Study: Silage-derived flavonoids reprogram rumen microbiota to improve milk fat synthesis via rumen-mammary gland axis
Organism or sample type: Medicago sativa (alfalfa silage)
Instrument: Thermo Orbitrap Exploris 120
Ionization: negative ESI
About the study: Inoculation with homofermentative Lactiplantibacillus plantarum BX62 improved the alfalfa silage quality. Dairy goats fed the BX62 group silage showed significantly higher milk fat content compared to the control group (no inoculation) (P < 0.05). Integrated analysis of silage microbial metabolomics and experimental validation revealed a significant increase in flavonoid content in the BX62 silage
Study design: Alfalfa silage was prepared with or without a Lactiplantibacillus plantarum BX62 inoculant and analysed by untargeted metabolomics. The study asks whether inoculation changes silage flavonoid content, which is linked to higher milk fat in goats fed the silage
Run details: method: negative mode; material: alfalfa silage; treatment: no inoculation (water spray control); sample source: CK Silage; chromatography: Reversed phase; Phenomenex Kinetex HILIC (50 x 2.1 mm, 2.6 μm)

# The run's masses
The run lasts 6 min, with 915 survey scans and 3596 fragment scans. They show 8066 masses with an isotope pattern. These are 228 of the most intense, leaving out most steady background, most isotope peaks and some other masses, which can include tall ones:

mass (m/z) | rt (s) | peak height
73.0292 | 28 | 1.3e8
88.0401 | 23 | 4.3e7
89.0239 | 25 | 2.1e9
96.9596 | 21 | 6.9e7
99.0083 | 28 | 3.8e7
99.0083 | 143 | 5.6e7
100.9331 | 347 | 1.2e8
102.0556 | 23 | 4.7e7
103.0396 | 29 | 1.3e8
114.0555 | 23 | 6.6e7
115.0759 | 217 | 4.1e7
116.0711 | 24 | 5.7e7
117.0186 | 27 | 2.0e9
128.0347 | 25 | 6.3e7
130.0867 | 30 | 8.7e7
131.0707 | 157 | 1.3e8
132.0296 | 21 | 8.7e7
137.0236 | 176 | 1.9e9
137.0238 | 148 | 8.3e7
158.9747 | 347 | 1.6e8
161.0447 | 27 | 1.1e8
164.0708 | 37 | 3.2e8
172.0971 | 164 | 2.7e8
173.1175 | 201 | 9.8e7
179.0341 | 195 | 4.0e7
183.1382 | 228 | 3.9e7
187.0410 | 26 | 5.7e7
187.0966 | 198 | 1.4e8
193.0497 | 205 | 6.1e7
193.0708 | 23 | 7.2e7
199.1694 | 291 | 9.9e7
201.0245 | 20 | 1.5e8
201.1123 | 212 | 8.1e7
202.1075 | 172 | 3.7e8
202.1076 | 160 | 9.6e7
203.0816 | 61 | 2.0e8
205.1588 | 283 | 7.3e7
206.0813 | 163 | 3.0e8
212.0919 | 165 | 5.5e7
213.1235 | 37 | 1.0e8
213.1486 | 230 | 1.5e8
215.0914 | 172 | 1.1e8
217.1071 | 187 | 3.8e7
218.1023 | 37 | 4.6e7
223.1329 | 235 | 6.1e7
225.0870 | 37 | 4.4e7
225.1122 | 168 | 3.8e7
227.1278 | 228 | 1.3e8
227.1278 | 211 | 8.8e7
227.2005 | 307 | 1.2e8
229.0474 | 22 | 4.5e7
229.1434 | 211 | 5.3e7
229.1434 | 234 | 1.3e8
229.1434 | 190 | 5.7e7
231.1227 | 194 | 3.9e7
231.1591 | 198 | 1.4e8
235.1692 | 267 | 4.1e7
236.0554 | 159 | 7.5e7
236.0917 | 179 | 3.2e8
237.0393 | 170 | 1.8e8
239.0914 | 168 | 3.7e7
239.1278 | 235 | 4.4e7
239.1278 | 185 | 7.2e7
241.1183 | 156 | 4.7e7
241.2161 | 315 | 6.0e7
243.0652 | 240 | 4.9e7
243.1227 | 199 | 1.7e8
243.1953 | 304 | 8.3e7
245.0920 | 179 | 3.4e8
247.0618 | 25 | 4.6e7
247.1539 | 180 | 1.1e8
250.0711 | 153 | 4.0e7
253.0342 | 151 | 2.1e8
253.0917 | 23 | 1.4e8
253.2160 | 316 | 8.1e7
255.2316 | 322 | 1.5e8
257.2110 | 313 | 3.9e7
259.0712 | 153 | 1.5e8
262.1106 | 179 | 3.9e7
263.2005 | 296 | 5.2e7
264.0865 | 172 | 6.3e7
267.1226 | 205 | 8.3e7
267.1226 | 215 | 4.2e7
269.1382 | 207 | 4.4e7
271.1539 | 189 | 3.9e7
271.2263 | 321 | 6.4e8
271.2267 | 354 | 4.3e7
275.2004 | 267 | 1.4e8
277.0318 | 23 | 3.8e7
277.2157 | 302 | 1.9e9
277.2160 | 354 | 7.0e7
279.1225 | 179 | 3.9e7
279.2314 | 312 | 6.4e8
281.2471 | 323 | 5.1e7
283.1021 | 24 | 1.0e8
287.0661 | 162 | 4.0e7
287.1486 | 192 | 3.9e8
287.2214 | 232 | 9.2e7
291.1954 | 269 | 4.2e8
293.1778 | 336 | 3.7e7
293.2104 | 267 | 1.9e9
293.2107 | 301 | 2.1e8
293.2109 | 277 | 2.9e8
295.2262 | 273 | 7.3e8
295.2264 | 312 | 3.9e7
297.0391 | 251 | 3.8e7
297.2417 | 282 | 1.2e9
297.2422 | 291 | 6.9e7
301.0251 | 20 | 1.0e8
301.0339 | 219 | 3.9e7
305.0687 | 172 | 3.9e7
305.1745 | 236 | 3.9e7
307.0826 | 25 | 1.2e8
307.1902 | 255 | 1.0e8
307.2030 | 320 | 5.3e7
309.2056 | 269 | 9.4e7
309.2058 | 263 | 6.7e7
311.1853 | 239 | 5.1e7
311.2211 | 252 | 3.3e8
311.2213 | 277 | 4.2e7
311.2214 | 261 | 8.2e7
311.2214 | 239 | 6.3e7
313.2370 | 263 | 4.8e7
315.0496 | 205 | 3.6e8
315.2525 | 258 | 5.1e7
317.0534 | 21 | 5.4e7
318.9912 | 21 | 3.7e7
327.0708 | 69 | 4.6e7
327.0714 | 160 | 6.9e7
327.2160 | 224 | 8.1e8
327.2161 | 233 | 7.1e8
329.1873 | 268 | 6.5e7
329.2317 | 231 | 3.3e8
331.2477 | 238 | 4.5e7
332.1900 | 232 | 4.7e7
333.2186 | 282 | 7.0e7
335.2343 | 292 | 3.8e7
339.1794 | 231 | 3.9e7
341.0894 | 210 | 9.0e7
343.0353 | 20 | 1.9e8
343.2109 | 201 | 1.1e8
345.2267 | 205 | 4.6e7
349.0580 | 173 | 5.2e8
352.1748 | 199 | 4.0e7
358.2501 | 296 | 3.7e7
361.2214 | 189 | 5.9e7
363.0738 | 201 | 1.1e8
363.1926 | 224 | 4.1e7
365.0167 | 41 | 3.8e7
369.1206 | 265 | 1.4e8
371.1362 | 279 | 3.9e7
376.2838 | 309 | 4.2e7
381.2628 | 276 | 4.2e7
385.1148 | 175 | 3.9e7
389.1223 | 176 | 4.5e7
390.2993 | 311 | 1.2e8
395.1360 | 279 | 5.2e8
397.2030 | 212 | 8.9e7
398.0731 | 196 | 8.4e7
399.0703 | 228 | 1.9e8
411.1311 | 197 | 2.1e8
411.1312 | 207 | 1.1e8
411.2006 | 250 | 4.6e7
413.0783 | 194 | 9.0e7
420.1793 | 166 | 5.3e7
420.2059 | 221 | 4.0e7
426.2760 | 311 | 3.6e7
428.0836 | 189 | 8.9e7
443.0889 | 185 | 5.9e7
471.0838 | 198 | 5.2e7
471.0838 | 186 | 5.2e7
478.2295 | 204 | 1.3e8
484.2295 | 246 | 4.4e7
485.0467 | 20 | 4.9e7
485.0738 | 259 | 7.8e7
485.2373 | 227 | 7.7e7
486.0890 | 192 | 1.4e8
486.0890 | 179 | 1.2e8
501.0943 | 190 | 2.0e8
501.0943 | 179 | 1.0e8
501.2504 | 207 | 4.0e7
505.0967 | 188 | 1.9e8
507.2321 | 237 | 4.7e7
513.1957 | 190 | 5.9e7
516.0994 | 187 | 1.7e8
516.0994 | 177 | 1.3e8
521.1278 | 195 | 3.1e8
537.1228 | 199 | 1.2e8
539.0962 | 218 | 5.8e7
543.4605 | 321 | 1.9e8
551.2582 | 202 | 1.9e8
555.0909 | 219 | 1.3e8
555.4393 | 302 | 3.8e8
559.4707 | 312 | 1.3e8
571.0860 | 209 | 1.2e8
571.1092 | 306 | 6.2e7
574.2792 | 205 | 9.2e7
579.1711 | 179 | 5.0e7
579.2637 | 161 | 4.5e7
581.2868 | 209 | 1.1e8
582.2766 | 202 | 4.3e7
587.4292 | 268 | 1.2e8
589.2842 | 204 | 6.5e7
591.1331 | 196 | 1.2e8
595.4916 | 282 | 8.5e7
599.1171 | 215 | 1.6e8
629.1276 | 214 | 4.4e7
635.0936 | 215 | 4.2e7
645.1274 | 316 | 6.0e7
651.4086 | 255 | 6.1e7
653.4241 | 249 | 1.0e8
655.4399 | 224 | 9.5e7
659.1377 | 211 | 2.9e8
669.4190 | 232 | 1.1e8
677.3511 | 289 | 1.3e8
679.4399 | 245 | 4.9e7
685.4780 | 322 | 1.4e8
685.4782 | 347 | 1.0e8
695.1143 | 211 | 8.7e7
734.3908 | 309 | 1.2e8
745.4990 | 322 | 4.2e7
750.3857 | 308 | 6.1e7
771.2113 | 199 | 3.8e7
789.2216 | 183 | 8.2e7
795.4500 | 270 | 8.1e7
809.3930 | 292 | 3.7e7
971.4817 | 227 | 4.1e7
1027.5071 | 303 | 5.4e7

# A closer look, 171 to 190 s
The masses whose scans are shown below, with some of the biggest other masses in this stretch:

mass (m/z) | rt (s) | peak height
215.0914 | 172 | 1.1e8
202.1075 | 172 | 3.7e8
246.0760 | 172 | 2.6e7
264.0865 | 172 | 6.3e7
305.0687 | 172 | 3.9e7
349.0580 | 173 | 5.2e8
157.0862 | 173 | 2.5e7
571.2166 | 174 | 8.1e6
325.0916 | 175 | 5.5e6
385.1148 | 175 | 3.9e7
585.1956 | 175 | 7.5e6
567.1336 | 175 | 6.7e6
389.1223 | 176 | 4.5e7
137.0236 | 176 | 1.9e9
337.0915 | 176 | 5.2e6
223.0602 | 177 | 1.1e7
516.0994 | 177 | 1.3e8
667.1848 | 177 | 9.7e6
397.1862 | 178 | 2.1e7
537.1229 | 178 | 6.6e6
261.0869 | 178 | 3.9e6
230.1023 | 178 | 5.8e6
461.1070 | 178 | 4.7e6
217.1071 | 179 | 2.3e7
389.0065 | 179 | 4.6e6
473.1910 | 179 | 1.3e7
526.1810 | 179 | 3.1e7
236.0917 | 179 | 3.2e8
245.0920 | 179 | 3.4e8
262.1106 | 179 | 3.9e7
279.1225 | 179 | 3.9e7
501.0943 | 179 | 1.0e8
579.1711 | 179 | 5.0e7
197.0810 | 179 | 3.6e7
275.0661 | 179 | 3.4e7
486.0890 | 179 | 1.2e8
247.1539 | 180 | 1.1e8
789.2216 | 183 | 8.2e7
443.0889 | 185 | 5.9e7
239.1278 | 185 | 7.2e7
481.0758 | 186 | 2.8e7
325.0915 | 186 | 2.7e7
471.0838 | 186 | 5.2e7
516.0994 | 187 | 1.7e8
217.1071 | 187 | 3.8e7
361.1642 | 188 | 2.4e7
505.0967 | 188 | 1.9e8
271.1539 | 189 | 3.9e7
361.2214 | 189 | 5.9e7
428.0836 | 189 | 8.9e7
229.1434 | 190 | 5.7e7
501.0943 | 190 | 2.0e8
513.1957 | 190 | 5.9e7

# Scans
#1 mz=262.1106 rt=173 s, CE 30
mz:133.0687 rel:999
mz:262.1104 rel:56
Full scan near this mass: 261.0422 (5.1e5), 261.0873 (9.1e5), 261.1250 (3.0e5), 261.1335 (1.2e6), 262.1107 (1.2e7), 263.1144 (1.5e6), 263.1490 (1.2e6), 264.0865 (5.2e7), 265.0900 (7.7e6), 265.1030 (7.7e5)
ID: Ion C11H20NO4S-, likely [M-H]- of C11H21NO4S; structure open. Likely class: Carboxylic acids and derivatives.
Chance of each structure for C11H21NO4S [M-H]-: 2-acetamido-3-(6-hydroxyhexylsulfanyl)propanoic acid, CC(=O)NC(CSCCCCCCO)C(=O)O, p=0.46 | none of these, p=0.54
Peaks: 262.1104 precursor | 133.0687 C6H13OS-

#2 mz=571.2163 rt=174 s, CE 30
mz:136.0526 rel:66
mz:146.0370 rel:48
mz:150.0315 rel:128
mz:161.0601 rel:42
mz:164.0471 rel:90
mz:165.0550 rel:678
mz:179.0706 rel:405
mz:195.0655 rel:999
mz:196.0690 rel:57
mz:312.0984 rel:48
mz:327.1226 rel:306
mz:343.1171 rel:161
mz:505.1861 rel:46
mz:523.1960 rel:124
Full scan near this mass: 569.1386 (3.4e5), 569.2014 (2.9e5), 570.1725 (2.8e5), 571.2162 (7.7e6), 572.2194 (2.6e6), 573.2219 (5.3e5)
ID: Ion C30H35O11-, likely [M-H]- of C30H36O11; structure open.
Peaks: 523.1960 C29H31O9- | 505.1861 C29H29O8- | 343.1171 C19H19O6- | 327.1226 C19H19O5- | 195.0655 C10H11O4- | 179.0706 C10H11O3- | 165.0550 C9H9O3- | 161.0601 C10H9O2- | 150.0315 C8H6O3-•

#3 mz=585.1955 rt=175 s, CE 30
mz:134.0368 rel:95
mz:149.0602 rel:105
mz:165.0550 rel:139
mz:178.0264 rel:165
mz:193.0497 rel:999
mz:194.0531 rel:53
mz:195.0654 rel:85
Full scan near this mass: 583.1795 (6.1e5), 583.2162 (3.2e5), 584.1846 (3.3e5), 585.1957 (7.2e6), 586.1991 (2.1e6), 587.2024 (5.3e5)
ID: The ion is C30H33O12-.
Peaks: 195.0654 C10H11O4- | 193.0497 C10H9O4- | 178.0264 C9H6O4-• | 165.0550 C9H9O3- | 149.0602 C9H9O2-

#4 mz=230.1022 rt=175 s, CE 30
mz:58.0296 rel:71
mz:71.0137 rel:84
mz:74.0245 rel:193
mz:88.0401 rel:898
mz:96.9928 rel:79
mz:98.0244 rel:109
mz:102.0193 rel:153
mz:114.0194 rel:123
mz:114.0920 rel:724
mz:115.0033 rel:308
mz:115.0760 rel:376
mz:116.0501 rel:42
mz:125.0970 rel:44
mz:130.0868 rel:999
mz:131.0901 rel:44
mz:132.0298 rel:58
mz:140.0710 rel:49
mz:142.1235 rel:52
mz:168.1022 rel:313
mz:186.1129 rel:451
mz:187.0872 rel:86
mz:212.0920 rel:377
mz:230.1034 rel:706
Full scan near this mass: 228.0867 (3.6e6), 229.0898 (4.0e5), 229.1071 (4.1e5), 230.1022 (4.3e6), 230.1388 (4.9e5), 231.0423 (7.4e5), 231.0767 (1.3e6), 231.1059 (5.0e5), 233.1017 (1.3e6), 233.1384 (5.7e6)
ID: Tentatively Asp-C6:0, CCCCCC(=O)NC(CC(=O)O)C(=O)O or a related isomer (C10H17NO5, [M-H]-). Likely class: Carboxylic acids and derivatives.
Chance of each structure for C10H17NO5 [M-H]-: Asp-C6:0, CCCCCC(=O)NC(CC(=O)O)C(=O)O, p=0.40 | 2-(3-methylpentanoylamino)butanedioic acid, CCC(C)CC(=O)NC(CC(=O)O)C(=O)O, p=0.05 | 2-(4-methylpentanoylamino)butanedioic acid, CC(C)CCC(=O)NC(CC(=O)O)C(=O)O (in silico), p=0.04 | 2-(2,3-dimethylbutanoylamino)butanedioic acid, CC(C)C(C)C(=O)NC(CC(=O)O)C(=O)O, p=0.03 | none of these, p=0.48
Peaks: 230.1034 precursor | 212.0920 C10H14NO4- | 186.1129 C9H16NO3- | 168.1022 C9H14NO2- | 142.1235 C8H16NO- | 140.0710 C7H10NO2- | 132.0298 C4H6NO4- | 130.0868 C6H12NO2- | 125.0970 C8H13O- | 116.0501 C8H6N- | 115.0760 C6H11O2- | 115.0033 C4H3O4- | 114.0920 C6H12NO- | 114.0194 C4H4NO3- | 102.0193 C3H4NO3- | 98.0244 C4H4NO2- | 96.9928 C4HO3- | 88.0401 C3H6NO2- | 74.0245 C2H4NO2- | 71.0137 C3H3O2- | 58.0296 C2H4NO-

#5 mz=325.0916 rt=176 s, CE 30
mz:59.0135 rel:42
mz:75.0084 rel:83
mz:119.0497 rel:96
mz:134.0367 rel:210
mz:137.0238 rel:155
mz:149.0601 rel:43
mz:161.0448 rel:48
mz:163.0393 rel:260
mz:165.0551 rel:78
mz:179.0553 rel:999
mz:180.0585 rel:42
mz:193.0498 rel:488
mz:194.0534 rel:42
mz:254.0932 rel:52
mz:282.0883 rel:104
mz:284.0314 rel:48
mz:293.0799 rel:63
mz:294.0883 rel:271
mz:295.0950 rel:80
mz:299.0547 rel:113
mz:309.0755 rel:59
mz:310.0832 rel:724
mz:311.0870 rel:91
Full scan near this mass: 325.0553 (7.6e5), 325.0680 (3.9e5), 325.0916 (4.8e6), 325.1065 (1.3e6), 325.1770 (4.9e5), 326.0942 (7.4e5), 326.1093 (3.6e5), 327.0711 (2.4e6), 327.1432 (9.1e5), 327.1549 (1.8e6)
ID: Ion C15H17O8-, likely [M-H]- of C15H18O8; structure open.
Peaks: 193.0498 C10H9O4- | 179.0553 C6H11O6- | 165.0551 C9H9O3- | 163.0393 C9H7O3- | 161.0448 C6H9O5- | 149.0601 C9H9O2- | 137.0238 C7H5O3- | 134.0367 C8H6O2-• | 119.0497 C8H7O- | 75.0084 C2H3O3- | 59.0135 C2H3O2-

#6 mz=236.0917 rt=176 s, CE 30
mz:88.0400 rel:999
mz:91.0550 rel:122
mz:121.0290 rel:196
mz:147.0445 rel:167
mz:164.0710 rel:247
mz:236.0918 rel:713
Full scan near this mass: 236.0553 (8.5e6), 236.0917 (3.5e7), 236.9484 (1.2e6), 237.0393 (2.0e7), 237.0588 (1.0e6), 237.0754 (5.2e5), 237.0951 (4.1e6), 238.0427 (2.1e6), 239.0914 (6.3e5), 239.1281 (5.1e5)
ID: [M-H]- of N-lactoyl-phenylalanine (C12H15NO4); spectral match. c1(CC(NC(=O)C(C)O)C(=O)O)ccccc1.
Peaks: 236.0918 precursor | 164.0710 C9H10NO2- | 147.0445 C9H7O2- | 91.0550 C7H7- | 88.0400 C3H6NO2-

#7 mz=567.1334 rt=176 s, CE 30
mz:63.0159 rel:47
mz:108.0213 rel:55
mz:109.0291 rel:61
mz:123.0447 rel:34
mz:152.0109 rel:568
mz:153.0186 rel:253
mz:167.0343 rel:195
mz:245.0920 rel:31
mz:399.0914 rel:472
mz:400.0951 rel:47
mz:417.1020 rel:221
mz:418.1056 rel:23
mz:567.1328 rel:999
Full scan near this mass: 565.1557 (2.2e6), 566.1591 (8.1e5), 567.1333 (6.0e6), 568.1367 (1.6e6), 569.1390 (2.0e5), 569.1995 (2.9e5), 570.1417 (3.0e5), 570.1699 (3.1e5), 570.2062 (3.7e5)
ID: The ion is C25H27O15-.
Peaks: 567.1328 precursor | 417.1020 C17H21O12- | 399.0914 C17H19O11- | 167.0343 C8H7O4- | 153.0186 C7H5O4- | 152.0109 C7H4O4-• | 123.0447 C7H7O2- | 109.0291 C6H5O2-

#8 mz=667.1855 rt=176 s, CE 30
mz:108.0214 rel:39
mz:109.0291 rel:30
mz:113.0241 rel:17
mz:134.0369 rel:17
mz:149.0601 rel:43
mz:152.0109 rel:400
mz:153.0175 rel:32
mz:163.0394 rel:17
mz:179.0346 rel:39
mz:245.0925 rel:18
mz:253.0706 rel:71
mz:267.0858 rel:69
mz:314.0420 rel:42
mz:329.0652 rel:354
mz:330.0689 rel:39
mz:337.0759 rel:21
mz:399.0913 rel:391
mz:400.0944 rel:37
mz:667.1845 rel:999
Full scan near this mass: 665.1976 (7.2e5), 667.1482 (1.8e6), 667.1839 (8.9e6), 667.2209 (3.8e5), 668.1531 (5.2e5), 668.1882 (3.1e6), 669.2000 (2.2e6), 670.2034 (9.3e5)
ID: Ion C30H35O17-, likely [M-H]- of C30H36O17; structure open.
Peaks: 667.1845 precursor | 399.0913 C17H19O11- | 337.0759 C12H17O11- | 329.0652 C17H13O7- | 314.0420 C16H10O7-• | 267.0858 C13H15O6- | 253.0706 C12H13O6- | 179.0346 C9H7O4- | 163.0394 C9H7O3- | 152.0109 C7H4O4-• | 149.0601 C9H9O2- | 113.0241 C5H5O3- | 109.0291 C6H5O2-

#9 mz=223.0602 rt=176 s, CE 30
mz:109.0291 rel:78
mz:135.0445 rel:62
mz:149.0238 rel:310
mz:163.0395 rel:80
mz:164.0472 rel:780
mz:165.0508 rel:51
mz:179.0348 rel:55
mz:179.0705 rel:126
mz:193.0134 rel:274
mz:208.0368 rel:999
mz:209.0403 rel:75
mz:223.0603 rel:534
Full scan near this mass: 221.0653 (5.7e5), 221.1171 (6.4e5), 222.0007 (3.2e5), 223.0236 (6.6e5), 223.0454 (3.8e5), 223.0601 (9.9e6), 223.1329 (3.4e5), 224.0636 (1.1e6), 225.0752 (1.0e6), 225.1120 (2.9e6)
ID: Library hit: Sinapic acid; C11H12O5; [M-H]-; COc1cc(C=CC(=O)O)cc(OC)c1O. Belongs to Phenylpropanoids and polyketides > Cinnamic acids and derivatives.
Peaks: 223.0603 precursor | 208.0368 C10H8O5-• | 193.0134 C9H5O5- | 179.0705 C10H11O3- | 164.0472 C9H8O3-• | 163.0395 C9H7O3- coumarate | 149.0238 C8H5O3- | 135.0445 C8H7O2- | 109.0291 C6H5O2-

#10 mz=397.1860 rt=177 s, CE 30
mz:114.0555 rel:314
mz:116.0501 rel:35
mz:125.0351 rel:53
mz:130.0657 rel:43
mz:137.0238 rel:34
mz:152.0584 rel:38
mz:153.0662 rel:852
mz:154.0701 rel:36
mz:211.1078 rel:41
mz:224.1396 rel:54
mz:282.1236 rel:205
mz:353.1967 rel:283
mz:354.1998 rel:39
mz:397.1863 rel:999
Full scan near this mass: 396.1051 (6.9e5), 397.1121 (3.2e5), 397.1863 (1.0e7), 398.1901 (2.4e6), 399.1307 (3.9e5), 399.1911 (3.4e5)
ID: The ion is C21H25N4O4-.
Peaks: 397.1863 precursor | 353.1967 C20H25N4O2- | 282.1236 C16H16N3O2- | 224.1396 C11H18N3O2- | 211.1078 C10H15N2O3- | 153.0662 C7H9N2O2- | 137.0238 C7H5O3- | 130.0657 C9H8N- | 125.0351 C5H5N2O2- | 116.0501 C8H6N- | 114.0555 C5H8NO2-

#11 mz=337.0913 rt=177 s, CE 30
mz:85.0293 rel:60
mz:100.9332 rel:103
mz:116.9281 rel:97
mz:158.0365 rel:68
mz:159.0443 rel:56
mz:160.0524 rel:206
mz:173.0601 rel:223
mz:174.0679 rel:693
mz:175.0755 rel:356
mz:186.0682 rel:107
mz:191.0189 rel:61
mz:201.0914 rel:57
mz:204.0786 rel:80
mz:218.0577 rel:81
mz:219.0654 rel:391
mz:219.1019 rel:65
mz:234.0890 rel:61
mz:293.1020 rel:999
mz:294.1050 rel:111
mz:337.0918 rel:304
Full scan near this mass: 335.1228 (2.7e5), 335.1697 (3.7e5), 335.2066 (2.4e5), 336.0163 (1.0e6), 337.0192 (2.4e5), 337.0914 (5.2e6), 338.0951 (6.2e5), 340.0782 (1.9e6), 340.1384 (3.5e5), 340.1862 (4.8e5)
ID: Ion C16H17O8-, likely [M-H]- of C16H18O8; structure open.
Peaks: 337.0918 precursor | 293.1020 C15H17O6- | 219.1019 C13H15O3- | 219.0654 C12H11O4- | 201.0914 C13H13O2- | 191.0189 C6H7O7- | 186.0682 C12H10O2-• | 175.0755 C11H11O2- | 174.0679 C11H10O2-• | 173.0601 C11H9O2- | 160.0524 C10H8O2-• | 159.0443 C10H7O2- | 85.0293 C4H5O2-

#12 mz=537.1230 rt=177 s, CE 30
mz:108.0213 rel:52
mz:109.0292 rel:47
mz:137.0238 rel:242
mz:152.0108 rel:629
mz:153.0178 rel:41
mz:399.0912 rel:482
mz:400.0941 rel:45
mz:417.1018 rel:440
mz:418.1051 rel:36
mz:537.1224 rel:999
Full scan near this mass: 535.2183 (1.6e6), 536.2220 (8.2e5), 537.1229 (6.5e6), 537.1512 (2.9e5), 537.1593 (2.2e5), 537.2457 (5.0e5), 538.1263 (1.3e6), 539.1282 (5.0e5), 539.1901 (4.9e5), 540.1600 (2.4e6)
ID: The ion is C24H25O14-.
Peaks: 537.1224 precursor | 417.1018 C17H21O12- | 399.0912 C17H19O11- | 153.0178 C7H5O4- | 152.0108 C7H4O4-• | 137.0238 C7H5O3- | 109.0292 C6H5O2-

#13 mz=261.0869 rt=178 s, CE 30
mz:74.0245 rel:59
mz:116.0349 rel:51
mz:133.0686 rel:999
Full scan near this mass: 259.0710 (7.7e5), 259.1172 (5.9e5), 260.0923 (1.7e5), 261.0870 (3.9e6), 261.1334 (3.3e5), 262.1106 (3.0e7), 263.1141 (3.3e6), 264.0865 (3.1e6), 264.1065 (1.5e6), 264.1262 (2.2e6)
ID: Best ion formula, uncertain: C13H13N2O4-. The call may need more than this one scan. Much of the strong signal is not assigned to this ion.

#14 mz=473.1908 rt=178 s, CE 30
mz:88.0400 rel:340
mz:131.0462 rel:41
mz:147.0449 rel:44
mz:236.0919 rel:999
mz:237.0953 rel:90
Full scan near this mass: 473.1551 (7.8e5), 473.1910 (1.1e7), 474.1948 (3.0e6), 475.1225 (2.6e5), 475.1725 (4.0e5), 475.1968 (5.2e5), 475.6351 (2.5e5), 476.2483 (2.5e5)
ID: Appears at about the same time as scan 6, and the two masses fit one molecule, C12H15NO4, as [M-H]- there and [2M-H]- here. That would make the ion C24H29N2O8-.
Peaks: 236.0919 C12H14NO4- | 147.0449 C9H7O2- | 131.0462 C4H7N2O3- | 88.0400 C3H6NO2-

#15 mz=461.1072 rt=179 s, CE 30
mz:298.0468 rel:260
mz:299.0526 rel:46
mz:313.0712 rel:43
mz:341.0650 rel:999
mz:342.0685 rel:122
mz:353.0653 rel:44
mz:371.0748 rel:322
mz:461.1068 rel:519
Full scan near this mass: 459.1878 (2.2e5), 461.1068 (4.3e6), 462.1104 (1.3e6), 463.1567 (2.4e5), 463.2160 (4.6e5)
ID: The ion is C22H21O11-. Likely class: Flavonoids.
Peaks: 461.1068 precursor | 371.0748 C19H15O8- | 353.0653 C19H13O7- | 341.0650 C18H13O7- | 313.0712 C17H13O6- | 298.0468 C16H10O6-•

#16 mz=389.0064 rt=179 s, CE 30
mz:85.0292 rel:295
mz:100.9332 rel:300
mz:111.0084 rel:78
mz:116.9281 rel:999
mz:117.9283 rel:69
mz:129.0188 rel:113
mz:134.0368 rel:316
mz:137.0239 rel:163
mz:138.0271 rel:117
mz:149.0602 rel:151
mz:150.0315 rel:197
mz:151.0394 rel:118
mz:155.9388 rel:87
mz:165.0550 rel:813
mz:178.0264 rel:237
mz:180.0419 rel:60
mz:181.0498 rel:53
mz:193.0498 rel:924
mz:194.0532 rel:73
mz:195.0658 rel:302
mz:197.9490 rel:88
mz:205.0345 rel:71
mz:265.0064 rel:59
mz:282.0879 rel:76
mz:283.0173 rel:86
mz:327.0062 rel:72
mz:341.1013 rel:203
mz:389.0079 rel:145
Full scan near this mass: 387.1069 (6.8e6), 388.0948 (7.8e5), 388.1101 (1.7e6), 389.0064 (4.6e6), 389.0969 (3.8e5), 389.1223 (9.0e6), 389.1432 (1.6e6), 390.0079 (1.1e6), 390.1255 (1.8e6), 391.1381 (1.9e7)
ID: Fragments with one fitting formula: 129.0188 C5H5O4-, 111.0084 C5H3O3-, 85.0292 C4H5O2-. The spectrum may be mixed.

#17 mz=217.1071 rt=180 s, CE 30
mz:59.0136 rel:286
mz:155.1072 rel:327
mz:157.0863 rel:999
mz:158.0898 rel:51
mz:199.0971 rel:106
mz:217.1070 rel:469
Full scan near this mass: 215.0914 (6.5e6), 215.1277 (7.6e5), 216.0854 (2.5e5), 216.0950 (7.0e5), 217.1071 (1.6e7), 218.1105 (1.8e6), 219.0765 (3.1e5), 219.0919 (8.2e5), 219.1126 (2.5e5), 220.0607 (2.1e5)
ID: The ion is C10H17O5-.
Peaks: 217.1070 precursor | 199.0971 C10H15O4- | 157.0863 C8H13O3- | 155.1072 C9H15O2- | 59.0136 C2H3O2-

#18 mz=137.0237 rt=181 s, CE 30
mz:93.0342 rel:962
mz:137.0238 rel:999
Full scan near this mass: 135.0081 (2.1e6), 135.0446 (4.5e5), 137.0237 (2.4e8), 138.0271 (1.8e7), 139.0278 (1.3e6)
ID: The ion is C7H5O3-. Possibly formed in the source.
Peaks: 137.0238 precursor | 93.0342 C6H5O-

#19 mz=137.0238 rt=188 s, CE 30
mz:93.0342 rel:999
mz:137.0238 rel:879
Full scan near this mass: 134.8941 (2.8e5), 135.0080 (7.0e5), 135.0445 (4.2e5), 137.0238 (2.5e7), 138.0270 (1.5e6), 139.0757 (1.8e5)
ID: Ion C7H5O3-, likely [M-H]- of C7H6O3; structure open.
Chance of each structure for C7H6O3 [M-H]-: Salicylic acid, O=C(O)c1ccccc1O, p=0.26 | 4-Hydroxybenzoic acid, O=C(O)c1ccc(O)cc1, p=0.18 | O=C(O)C1=CC(=CO)C=C1, p=0.05 | none of these, p=0.51
Peaks: 137.0238 precursor | 93.0342 C6H5O-

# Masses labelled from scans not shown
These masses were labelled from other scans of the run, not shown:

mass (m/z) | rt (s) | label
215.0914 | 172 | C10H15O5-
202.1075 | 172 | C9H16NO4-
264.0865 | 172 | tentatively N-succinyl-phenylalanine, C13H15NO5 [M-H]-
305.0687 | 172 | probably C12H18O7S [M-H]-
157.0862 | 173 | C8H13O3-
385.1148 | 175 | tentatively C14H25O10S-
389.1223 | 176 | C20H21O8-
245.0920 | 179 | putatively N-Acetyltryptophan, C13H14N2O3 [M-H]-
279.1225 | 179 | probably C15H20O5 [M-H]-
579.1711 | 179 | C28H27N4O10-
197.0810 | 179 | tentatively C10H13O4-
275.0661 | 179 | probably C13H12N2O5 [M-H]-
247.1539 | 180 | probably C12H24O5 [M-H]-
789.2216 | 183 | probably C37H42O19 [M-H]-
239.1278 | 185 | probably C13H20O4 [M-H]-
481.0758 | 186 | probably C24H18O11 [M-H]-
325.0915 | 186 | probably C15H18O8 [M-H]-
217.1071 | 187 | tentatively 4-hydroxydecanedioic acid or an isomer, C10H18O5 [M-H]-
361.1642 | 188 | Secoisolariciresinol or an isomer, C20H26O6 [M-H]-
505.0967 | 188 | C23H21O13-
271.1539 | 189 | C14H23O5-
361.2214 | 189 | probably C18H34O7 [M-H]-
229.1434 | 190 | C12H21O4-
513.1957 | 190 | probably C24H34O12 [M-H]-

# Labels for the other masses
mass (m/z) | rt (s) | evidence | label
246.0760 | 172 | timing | probably [M-H-H2O]- of the molecule that gives 264.0865 (tentatively N-succinyl-phenylalanine)
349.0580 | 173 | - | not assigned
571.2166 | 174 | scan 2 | probably C30H36O11 [M-H]-
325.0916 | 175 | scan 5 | probably C15H18O8 [M-H]-
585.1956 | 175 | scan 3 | C30H33O12-
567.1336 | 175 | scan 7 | C25H27O15-
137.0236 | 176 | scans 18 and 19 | probably C7H6O3 [M-H]-
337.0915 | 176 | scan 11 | probably C16H18O8 [M-H]-
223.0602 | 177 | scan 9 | putatively Sinapic acid, C11H12O5 [M-H]-
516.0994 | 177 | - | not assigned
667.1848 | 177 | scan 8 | probably C30H36O17 [M-H]-
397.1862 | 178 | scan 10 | C21H25N4O4-
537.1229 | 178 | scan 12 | C24H25O14-
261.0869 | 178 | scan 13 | tentatively C13H13N2O4- (the spectrum may be mixed)
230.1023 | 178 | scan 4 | tentatively Asp-C6:0 or an isomer, C10H17NO5 [M-H]-
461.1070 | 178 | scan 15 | C22H21O11-
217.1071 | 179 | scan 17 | C10H17O5-
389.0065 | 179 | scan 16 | not assigned
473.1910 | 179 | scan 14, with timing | probably [2M-H]- of the molecule that gives 236.0917 (putatively N-lactoyl-phenylalanine)
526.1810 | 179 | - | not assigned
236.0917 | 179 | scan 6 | putatively N-lactoyl-phenylalanine, C12H15NO4 [M-H]-
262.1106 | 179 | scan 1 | probably C11H21NO4S [M-H]-
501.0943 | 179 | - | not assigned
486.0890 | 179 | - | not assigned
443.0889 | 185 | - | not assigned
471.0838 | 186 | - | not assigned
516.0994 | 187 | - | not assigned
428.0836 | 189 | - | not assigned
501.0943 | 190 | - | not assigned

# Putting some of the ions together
- At 172 s, 2 masses probably come from one molecule, tentatively N-succinyl-phenylalanine (C13H15NO5): 264.0865 [M-H]- and 246.0760 [M-H-H2O]-.
- At 179 s, 2 masses probably come from one molecule, putatively N-lactoyl-phenylalanine (C12H15NO4): 236.0917 [M-H]- and 473.1910 [2M-H]-.